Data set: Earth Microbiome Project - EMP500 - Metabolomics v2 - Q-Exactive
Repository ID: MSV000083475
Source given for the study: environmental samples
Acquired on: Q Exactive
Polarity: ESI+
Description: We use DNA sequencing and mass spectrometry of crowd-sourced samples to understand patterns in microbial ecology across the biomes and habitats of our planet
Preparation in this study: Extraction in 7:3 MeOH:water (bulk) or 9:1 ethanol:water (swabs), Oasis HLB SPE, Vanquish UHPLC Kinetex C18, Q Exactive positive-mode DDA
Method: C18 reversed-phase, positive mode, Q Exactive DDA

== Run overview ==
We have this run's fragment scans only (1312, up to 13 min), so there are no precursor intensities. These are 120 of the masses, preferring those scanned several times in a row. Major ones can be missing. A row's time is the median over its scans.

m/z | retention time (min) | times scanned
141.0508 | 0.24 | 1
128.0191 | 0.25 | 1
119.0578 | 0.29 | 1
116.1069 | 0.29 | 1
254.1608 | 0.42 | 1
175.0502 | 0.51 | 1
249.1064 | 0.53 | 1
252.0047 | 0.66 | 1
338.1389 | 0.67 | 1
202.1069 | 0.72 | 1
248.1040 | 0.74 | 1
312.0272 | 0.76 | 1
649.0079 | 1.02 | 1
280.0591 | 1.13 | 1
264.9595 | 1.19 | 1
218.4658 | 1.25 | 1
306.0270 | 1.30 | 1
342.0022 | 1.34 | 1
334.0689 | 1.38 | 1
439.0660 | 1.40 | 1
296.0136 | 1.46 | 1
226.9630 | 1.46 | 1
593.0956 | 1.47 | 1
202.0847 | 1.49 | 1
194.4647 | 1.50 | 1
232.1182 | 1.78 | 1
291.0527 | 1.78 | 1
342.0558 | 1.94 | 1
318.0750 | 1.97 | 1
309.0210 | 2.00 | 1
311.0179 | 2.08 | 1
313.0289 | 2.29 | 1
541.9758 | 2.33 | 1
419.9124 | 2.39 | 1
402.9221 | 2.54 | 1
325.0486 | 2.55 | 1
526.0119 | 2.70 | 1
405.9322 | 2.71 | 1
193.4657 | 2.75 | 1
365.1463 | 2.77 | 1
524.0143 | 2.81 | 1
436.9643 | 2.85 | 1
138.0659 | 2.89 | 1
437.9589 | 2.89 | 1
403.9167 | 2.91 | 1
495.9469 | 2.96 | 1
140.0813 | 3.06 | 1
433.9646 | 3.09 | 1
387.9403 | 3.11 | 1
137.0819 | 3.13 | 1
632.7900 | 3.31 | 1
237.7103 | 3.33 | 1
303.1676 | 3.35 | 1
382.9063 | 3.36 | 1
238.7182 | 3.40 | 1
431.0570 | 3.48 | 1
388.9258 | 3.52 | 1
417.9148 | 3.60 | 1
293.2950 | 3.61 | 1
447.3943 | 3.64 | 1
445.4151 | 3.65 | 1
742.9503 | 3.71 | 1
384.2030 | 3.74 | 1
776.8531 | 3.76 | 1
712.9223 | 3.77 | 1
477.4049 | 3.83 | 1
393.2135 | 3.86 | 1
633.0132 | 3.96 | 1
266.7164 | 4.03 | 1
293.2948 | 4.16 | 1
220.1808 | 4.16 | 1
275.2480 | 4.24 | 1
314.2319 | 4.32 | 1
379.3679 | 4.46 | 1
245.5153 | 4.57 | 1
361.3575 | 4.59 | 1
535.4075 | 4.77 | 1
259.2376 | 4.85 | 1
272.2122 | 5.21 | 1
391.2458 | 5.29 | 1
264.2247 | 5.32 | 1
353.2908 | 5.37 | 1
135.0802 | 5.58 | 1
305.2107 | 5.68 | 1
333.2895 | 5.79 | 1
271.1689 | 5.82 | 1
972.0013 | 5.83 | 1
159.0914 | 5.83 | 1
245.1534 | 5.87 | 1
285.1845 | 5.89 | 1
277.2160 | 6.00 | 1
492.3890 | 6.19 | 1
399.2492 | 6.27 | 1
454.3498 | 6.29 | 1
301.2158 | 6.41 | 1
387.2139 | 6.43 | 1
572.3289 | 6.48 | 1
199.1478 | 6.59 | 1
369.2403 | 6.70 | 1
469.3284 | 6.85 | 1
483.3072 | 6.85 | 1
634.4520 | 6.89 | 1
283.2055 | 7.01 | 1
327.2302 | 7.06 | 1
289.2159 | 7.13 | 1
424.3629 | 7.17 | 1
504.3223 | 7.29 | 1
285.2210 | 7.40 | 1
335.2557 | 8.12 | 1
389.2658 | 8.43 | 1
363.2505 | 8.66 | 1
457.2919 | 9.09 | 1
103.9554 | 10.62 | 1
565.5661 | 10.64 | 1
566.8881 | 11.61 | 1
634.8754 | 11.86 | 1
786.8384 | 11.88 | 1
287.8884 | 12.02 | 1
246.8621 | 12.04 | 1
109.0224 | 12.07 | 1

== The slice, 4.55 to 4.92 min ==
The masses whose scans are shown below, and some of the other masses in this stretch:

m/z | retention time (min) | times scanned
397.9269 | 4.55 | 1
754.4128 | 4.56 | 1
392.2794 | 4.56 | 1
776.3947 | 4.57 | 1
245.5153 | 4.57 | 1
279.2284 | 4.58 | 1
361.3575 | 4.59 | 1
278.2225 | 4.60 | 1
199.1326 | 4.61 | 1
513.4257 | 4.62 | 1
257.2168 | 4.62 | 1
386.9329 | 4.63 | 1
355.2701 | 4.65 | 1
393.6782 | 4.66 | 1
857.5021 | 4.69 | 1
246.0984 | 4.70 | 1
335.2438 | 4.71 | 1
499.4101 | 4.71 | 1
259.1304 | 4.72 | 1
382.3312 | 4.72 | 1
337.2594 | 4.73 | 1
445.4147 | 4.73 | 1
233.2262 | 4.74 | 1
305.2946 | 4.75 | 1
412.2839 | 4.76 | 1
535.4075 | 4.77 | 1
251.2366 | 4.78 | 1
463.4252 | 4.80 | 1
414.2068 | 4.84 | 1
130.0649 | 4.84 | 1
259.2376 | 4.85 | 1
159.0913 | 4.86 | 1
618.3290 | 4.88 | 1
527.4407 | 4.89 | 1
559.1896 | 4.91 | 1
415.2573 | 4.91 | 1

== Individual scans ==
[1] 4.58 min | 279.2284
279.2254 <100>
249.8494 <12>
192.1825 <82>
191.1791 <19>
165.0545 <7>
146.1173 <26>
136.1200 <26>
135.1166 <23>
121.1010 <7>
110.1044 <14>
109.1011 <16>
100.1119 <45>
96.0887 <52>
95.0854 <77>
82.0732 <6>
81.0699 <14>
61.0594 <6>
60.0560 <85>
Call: Small ions: 146.1173 C7H16NO2+, 100.1119 C6H14N+. No confident formula. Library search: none.

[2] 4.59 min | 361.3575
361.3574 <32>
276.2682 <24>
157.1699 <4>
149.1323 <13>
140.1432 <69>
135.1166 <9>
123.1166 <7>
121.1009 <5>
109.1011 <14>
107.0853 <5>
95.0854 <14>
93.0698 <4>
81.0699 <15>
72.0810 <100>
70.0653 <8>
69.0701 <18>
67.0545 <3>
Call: C24H45N2+; most likely C24H44N2 as [M+H]+. No structure assigned.
Peak formulas, by exact mass: 69.0701 C5H9+ | 70.0653 C4H8N+ | 72.0810 C4H10N+ | 81.0699 C6H9+ | 93.0698 C7H9+ | 95.0854 C7H11+ | 107.0853 C8H11+ | 109.1011 C8H13+ | 121.1009 C9H13+ | 123.1166 C9H15+ | 135.1166 C10H15+ | 140.1432 C9H18N+ | 149.1323 C11H17+ | 276.2682 C19H34N+ loss of C5H11N | 361.3574 C24H45N2+ (precursor)

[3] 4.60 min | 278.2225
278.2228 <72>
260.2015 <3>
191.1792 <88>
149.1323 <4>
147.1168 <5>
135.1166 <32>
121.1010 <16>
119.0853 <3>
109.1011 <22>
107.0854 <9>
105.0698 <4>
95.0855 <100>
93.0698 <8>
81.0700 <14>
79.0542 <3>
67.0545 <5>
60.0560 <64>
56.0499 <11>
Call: Ranked ion formulas (unconfirmed): C16H28N3O+ 0.53. Top candidate: [M+H]+ of C16H27N3O. If C16H28N3O+: assigned product ions: 191.1792 C14H23+, 147.1168 C11H15+, 135.1166 C10H15+, 121.1010 C9H13+, 109.1011 C8H13+, 107.0854 C8H11+, 105.0698 C8H9+, 95.0855 C7H11+, 93.0698 C7H9+, 81.0700 C6H9+, 67.0545 C5H7+, 56.0499 C3H6N+. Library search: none.

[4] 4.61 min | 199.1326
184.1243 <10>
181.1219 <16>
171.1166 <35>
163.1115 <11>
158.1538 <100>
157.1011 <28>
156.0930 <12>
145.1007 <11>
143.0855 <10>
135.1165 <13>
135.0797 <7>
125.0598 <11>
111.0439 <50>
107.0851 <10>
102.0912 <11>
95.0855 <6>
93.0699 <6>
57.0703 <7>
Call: Ion formula C11H19O3+; adduct and structure open.

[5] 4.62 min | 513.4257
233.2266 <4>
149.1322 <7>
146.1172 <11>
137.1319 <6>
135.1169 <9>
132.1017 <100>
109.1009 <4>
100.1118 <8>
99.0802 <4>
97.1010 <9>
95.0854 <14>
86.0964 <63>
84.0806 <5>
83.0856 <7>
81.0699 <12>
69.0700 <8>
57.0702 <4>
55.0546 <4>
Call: C29H57N2O5+; most likely C29H56N2O5 as [M+H]+. No structure assigned. Class: Carboxylic acids and derivatives.
Peak formulas, by exact mass: 69.0700 C5H9+ | 81.0699 C6H9+ | 83.0856 C6H11+ | 84.0806 C5H10N+ | 86.0964 C5H12N+ | 95.0854 C7H11+ | 97.1010 C7H13+ | 100.1118 C6H14N+ | 109.1009 C8H13+ | 132.1017 C6H14NO2+ | 135.1169 C10H15+ | 137.1319 C10H17+ | 146.1172 C7H16NO2+ | 149.1322 C11H17+

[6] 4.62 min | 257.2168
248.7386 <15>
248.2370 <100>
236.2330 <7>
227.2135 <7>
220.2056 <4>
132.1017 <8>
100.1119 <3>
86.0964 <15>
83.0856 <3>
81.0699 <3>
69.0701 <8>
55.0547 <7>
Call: No confident formula. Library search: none.

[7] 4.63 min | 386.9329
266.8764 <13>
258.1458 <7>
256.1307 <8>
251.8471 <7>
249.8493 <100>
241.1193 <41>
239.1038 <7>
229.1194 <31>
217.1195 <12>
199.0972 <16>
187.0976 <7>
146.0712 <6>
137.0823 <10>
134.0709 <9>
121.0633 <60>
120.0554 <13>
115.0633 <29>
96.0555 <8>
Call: Small ions: 146.0712 C8H8N3+, 137.0823 C6H9N4+, 134.0709 C7H8N3+, 120.0554 C6H6N3+, 96.0555 C4H6N3+. No confident formula. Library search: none.

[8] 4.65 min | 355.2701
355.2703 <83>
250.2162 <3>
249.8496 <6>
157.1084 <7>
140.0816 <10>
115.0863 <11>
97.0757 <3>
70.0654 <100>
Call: Best ion formula, uncertain: C18H35N4O3+.
Peak formulas, by exact mass: 70.0654 C4H8N+ | 115.0863 C5H11N2O+ | 140.0816 C6H10N3O+ | 157.1084 C6H13N4O+ | 355.2703 C18H35N4O3+ (precursor)

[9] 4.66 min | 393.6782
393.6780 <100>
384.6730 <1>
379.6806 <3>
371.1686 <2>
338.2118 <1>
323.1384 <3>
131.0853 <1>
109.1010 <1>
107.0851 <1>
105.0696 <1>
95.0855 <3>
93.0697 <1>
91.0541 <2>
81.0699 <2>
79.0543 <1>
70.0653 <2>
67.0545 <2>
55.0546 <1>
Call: Small ions: 131.0853 C10H11+, 109.1010 C8H13+, 107.0851 C8H11+, 105.0696 C8H9+, 95.0855 C7H11+, 93.0697 C7H9+, 91.0541 C7H7+, 81.0699 C6H9+, 79.0543 C6H7+, 70.0653 C4H8N+, 67.0545 C5H7+, 55.0546 C4H7+. Commonly read as 91.0541 (benzyl or tropylium), 70.0653 (proline immonium), though other structures fit. No confident formula. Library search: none.

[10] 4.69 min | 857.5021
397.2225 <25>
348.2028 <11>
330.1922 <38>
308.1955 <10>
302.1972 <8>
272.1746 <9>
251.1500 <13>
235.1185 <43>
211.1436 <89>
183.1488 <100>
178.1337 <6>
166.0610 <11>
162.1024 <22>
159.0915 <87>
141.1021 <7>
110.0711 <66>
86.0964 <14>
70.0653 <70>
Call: Small ions: 162.1024 C9H12N3+, 159.0915 C10H11N2+, 141.1021 C7H13N2O+, 110.0711 C5H8N3+, 86.0964 C5H12N+, 70.0653 C4H8N+. Commonly read as 159.0915 (tryptophan immonium), 110.0711 (histidine immonium), 70.0653 (proline immonium), though other structures fit. No confident formula. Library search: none.

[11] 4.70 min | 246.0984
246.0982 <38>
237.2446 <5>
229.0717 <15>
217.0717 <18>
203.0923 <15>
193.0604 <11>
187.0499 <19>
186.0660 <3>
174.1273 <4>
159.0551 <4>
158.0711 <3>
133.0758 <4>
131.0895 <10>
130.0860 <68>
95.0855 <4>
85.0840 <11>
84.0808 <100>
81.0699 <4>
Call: Ion formula C11H12N5O2+; adduct and structure open. This scan alone may not settle the call.

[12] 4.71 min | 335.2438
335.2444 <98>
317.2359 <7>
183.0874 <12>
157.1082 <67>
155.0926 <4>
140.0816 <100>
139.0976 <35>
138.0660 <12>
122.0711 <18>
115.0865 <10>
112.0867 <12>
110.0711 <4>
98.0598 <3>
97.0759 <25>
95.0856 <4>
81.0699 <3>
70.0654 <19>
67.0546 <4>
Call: Best ion formula, uncertain: C18H31N4O2+. This ion alone may not settle the call.
Peak formulas, by exact mass: 67.0546 C5H7+ | 70.0654 C4H8N+ | 97.0759 C5H9N2+ | 110.0711 C5H8N3+ | 112.0867 C5H10N3+ | 115.0865 C5H11N2O+ | 122.0711 C6H8N3+ | 138.0660 C6H8N3O+ | 139.0976 C6H11N4+ | 140.0816 C6H10N3O+ | 157.1082 C6H13N4O+ | 183.0874 C7H11N4O2+ | 335.2444 C18H31N4O2+ (precursor)

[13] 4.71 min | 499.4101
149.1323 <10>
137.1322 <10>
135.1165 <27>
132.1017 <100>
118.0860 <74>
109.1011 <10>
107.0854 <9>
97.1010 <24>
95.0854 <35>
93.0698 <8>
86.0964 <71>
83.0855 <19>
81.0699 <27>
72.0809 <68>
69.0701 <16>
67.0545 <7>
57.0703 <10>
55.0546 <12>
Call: Ion formula C28H55N2O5+; adduct and structure open. Class: Carboxylic acids and derivatives.
Peak formulas, by exact mass: 55.0546 C4H7+ | 57.0703 C4H9+ | 67.0545 C5H7+ | 69.0701 C5H9+ | 72.0809 C4H10N+ | 81.0699 C6H9+ | 83.0855 C6H11+ | 86.0964 C5H12N+ | 93.0698 C7H9+ | 95.0854 C7H11+ | 97.1010 C7H13+ | 107.0854 C8H11+ | 109.1011 C8H13+ | 118.0860 C5H12NO2+ | 132.1017 C6H14NO2+ | 135.1165 C10H15+ | 137.1322 C10H17+ | 149.1323 C11H17+

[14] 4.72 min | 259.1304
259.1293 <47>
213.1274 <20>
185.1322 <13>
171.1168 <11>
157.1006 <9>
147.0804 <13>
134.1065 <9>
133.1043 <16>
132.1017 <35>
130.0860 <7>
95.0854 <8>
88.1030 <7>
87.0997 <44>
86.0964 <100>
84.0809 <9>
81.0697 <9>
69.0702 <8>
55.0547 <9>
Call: Small ions: 157.1006 C12H13+, 132.1017 C6H14NO2+, 130.0860 C6H12NO2+, 95.0854 C7H11+, 86.0964 C5H12N+, 84.0809 C5H10N+, 81.0697 C6H9+, 69.0702 C5H9+. Commonly read as 86.0964 (leucine or isoleucine immonium), though other structures fit. No confident formula. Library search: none.

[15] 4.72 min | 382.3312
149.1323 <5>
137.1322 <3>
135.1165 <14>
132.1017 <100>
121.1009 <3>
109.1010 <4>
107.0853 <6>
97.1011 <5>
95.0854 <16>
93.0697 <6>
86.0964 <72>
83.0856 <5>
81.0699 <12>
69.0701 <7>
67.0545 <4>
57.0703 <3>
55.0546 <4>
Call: C23H44NO3+; most likely C23H43NO3 as [M+H]+. No structure assigned. Class: Carboxylic acids and derivatives.
Peak formulas, by exact mass: 69.0701 C5H9+ | 81.0699 C6H9+ | 83.0856 C6H11+ | 86.0964 C5H12N+ | 93.0697 C7H9+ | 95.0854 C7H11+ | 97.1011 C7H13+ | 107.0853 C8H11+ | 109.1010 C8H13+ | 132.1017 C6H14NO2+ | 135.1165 C10H15+ | 149.1323 C11H17+

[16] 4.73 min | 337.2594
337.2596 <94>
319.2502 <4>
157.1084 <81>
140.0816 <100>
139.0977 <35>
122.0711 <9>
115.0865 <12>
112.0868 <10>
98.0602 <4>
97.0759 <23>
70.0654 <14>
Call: Best ion formula, uncertain: C18H33N4O2+.
Peak formulas, by exact mass: 70.0654 C4H8N+ | 97.0759 C5H9N2+ | 112.0868 C5H10N3+ | 115.0865 C5H11N2O+ | 122.0711 C6H8N3+ | 139.0977 C6H11N4+ | 140.0816 C6H10N3O+ | 157.1084 C6H13N4O+ | 337.2596 C18H33N4O2+ (precursor)

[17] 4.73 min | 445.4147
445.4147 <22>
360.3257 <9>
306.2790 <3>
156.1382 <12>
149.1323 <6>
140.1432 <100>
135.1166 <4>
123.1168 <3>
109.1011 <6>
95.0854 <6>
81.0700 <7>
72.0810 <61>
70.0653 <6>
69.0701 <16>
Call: Tentatively CC(C)=CCNCCCCN(CC=C(C)C)CC1C(C)=CCC2C(C)(C)C(O)CCC12C (C29H52N2O, [M+H]+).
Candidates for C29H52N2O [M+H]+, with the chance of each: CC(C)=CCNCCCCN(CC=C(C)C)CC1C(C)=CCC2C(C)(C)C(O)CCC12C (0.55) | something else (0.45)
Peak formulas, by exact mass: 69.0701 C5H9+ | 70.0653 C4H8N+ | 72.0810 C4H10N+ | 81.0700 C6H9+ | 95.0854 C7H11+ | 109.1011 C8H13+ | 140.1432 C9H18N+ | 149.1323 C11H17+ | 156.1382 C9H18NO+ | 360.3257 C24H42NO+ loss of C5H11N | 445.4147 C29H53N2O+ (precursor)

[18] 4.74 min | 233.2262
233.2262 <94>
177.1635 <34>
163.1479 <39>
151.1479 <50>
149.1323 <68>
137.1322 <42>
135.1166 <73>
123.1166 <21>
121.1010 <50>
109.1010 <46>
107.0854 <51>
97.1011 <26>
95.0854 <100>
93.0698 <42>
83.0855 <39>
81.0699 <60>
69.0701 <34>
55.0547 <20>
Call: Ion formula C17H29+; adduct and structure open.
Peak formulas, by exact mass: 55.0547 C4H7+ | 69.0701 C5H9+ | 81.0699 C6H9+ | 83.0855 C6H11+ | 93.0698 C7H9+ | 95.0854 C7H11+ | 97.1011 C7H13+ | 107.0854 C8H11+ | 109.1010 C8H13+ | 121.1010 C9H13+ | 123.1166 C9H15+ | 135.1166 C10H15+ loss of C7H14 | 137.1322 C10H17+ loss of C7H12 | 149.1323 C11H17+ loss of C6H12 | 151.1479 C11H19+ loss of C6H10 | 163.1479 C12H19+ loss of C5H10 | 177.1635 C13H21+ loss of C4H8 | 233.2262 C17H29+ (precursor)

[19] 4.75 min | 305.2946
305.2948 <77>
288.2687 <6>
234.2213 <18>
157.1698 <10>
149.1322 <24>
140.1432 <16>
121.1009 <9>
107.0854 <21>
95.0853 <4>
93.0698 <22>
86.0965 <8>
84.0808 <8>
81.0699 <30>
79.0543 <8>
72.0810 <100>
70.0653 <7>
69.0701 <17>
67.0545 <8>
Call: Best ion formula, uncertain: C20H37N2+. This ion alone may not settle the call.
Peak formulas, by exact mass: 67.0545 C5H7+ | 69.0701 C5H9+ | 70.0653 C4H8N+ | 72.0810 C4H10N+ | 79.0543 C6H7+ | 81.0699 C6H9+ | 84.0808 C5H10N+ | 86.0965 C5H12N+ | 93.0698 C7H9+ | 95.0853 C7H11+ | 107.0854 C8H11+ | 121.1009 C9H13+ | 140.1432 C9H18N+ | 149.1322 C11H17+ | 157.1698 C9H21N2+ | 234.2213 C16H28N+ loss of C4H9N | 288.2687 C20H34N+ loss of NH3 | 305.2948 C20H37N2+ (precursor)

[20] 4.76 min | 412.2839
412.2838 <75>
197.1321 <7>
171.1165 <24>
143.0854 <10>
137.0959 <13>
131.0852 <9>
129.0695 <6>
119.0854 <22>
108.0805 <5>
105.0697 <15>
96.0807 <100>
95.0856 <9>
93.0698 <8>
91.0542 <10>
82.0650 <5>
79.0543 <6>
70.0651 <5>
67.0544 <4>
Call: Ion formula C26H38NO3+; adduct and structure open.
Peak formulas, by exact mass: 67.0544 C5H7+ | 70.0651 C4H8N+ | 79.0543 C6H7+ | 82.0650 C5H8N+ | 91.0542 C7H7+ | 93.0698 C7H9+ | 95.0856 C7H11+ | 96.0807 C6H10N+ | 105.0697 C8H9+ | 108.0805 C7H10N+ | 119.0854 C9H11+ | 129.0695 C10H9+ | 131.0852 C10H11+ | 137.0959 C9H13O+ | 143.0854 C11H11+ | 171.1165 C13H15+ | 197.1321 C15H17+ | 412.2838 C26H38NO3+ (precursor)

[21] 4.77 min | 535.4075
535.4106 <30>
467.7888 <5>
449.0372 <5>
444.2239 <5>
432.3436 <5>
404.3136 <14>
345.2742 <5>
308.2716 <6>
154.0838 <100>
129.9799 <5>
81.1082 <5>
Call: Best ion formula, uncertain: C29H56N2NaO5+.
Peak formulas, by exact mass: 154.0838 C6H13NNaO2+ | 345.2742 C18H37N2O4+ | 404.3136 C23H43NNaO3+ | 432.3436 C25H47NNaO3+ | 535.4106 C29H56N2NaO5+ (precursor)

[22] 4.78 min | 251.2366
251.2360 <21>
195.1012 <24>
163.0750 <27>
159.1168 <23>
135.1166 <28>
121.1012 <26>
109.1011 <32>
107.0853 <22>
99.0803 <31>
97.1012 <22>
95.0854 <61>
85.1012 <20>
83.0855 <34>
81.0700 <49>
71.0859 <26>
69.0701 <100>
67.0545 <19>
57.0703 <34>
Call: Ion formula C17H31O+; adduct and structure open.
Peak formulas, by exact mass: 57.0703 C4H9+ | 67.0545 C5H7+ | 69.0701 C5H9+ | 71.0859 C5H11+ | 81.0700 C6H9+ | 83.0855 C6H11+ | 85.1012 C6H13+ | 95.0854 C7H11+ | 97.1012 C7H13+ | 99.0803 C6H11O+ | 107.0853 C8H11+ | 109.1011 C8H13+ | 121.1012 C9H13+ | 135.1166 C10H15+ | 251.2360 C17H31O+ (precursor)

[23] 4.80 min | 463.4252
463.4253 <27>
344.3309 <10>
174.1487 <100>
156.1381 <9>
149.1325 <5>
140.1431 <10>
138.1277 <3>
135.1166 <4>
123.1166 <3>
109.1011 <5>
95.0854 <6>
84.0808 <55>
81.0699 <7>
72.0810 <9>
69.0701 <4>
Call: C29H55N2O2+; most likely C29H54N2O2 as [M+H]+. No structure assigned.
Peak formulas, by exact mass: 72.0810 C4H10N+ | 81.0699 C6H9+ | 84.0808 C5H10N+ | 95.0854 C7H11+ | 109.1011 C8H13+ | 135.1166 C10H15+ | 140.1431 C9H18N+ | 149.1325 C11H17+ | 156.1381 C9H18NO+ | 174.1487 C9H20NO2+ | 344.3309 C24H42N+ | 463.4253 C29H55N2O2+ (precursor)

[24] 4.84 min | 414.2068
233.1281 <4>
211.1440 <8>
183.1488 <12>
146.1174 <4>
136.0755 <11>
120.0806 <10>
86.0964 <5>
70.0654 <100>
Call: Small ions: 136.0755 C8H10NO+, 120.0806 C8H10N+, 70.0654 C4H8N+. Commonly read as 70.0654 (proline immonium), though other structures fit. No confident formula. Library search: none.

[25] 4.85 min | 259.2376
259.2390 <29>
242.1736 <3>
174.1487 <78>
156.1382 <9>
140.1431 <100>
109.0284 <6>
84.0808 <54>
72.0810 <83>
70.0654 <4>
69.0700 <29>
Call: C14H31N2O2+; most likely C14H30N2O2 as [M+H]+. No structure assigned.
Peak formulas, by exact mass: 69.0700 C5H9+ | 70.0654 C4H8N+ | 72.0810 C4H10N+ | 84.0808 C5H10N+ | 140.1431 C9H18N+ | 156.1382 C9H18NO+ | 174.1487 C9H20NO2+ loss of C5H11N | 259.2390 C14H31N2O2+ (precursor)

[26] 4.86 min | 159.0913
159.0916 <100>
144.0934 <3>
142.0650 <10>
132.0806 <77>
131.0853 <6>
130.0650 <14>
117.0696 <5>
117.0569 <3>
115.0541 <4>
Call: Ion formula C10H11N2+; adduct and structure open.
Peak formulas, by exact mass: 115.0541 C9H7+ loss of CH4N2 | 117.0696 C9H9+ loss of CH2N2 | 130.0650 C9H8N+ loss of CH3N | 132.0806 C9H10N+ loss of HCN | 142.0650 C10H8N+ loss of NH3 | 159.0916 C10H11N2+ (precursor)

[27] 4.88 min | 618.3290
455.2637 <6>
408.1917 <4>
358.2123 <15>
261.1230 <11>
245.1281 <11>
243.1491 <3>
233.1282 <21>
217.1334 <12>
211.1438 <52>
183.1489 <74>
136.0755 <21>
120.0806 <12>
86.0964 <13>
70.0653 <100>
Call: Small ions: 136.0755 C8H10NO+, 120.0806 C8H10N+, 86.0964 C5H12N+, 70.0653 C4H8N+. Commonly read as 136.0755 (tyrosine immonium), 70.0653 (proline immonium), though other structures fit. No confident formula. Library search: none.

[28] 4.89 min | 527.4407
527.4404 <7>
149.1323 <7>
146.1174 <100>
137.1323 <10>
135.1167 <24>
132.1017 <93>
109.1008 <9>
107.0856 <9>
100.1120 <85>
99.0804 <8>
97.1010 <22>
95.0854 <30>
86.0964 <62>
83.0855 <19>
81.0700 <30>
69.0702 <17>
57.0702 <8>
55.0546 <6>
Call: Ranked ion formulas (unconfirmed): C30H59N2O5+ 0.70. If C30H59N2O5+: peaks explained: 149.1323 C11H17+, 146.1174 C7H16NO2+, 137.1323 C10H17+, 135.1167 C10H15+, 132.1017 C6H14NO2+, 109.1008 C8H13+, 107.0856 C8H11+, 100.1120 C6H14N+, 99.0804 C6H11O+, 97.1010 C7H13+, 95.0854 C7H11+, 86.0964 C5H12N+, 83.0855 C6H11+, 81.0700 C6H9+, 69.0702 C5H9+, 57.0702 C4H9+, 55.0546 C4H7+. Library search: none.

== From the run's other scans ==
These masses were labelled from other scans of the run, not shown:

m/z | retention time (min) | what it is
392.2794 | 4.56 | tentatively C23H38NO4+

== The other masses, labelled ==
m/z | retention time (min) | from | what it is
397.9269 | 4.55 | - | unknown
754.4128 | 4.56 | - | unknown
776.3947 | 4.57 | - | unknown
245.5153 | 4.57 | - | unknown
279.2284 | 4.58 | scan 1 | unknown
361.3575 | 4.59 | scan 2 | probably C24H44N2 [M+H]+
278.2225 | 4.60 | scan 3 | unknown
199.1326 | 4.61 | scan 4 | probably C11H19O3+
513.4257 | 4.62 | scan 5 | probably C29H56N2O5 [M+H]+
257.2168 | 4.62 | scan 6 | unknown
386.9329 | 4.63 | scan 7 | unknown
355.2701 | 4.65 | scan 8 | tentatively C18H35N4O3+
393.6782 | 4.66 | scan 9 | unknown
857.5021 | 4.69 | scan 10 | unknown
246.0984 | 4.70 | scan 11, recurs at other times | probably C11H12N5O2+ (perhaps background, or a peak's tail)
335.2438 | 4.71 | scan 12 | tentatively C18H31N4O2+
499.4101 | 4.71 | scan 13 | C28H55N2O5+
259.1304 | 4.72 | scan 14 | unknown
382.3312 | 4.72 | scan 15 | probably C23H43NO3 [M+H]+
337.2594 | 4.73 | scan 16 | tentatively C18H33N4O2+
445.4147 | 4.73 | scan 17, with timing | tentatively CC(C)=CCNCCCCN(CC=C(C)C)CC1C(C)=CCC2C(C)(C)C(O)CCC12C, C29H52N2O [M+H]+, though it may just be [M+H-H2O]+ of the molecule that gives 463.4252 (C29H54N2O2)
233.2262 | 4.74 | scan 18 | C17H29+
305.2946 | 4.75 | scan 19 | tentatively C20H37N2+
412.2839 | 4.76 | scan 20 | C26H38NO3+
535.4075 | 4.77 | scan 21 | tentatively C29H56N2NaO5+
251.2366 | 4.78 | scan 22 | C17H31O+
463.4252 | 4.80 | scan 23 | probably C29H54N2O2 [M+H]+
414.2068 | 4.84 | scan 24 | unknown
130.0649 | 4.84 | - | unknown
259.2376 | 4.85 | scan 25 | probably C14H30N2O2 [M+H]+
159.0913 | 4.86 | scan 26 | C10H11N2+
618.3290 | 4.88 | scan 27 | unknown
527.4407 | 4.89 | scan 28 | unknown
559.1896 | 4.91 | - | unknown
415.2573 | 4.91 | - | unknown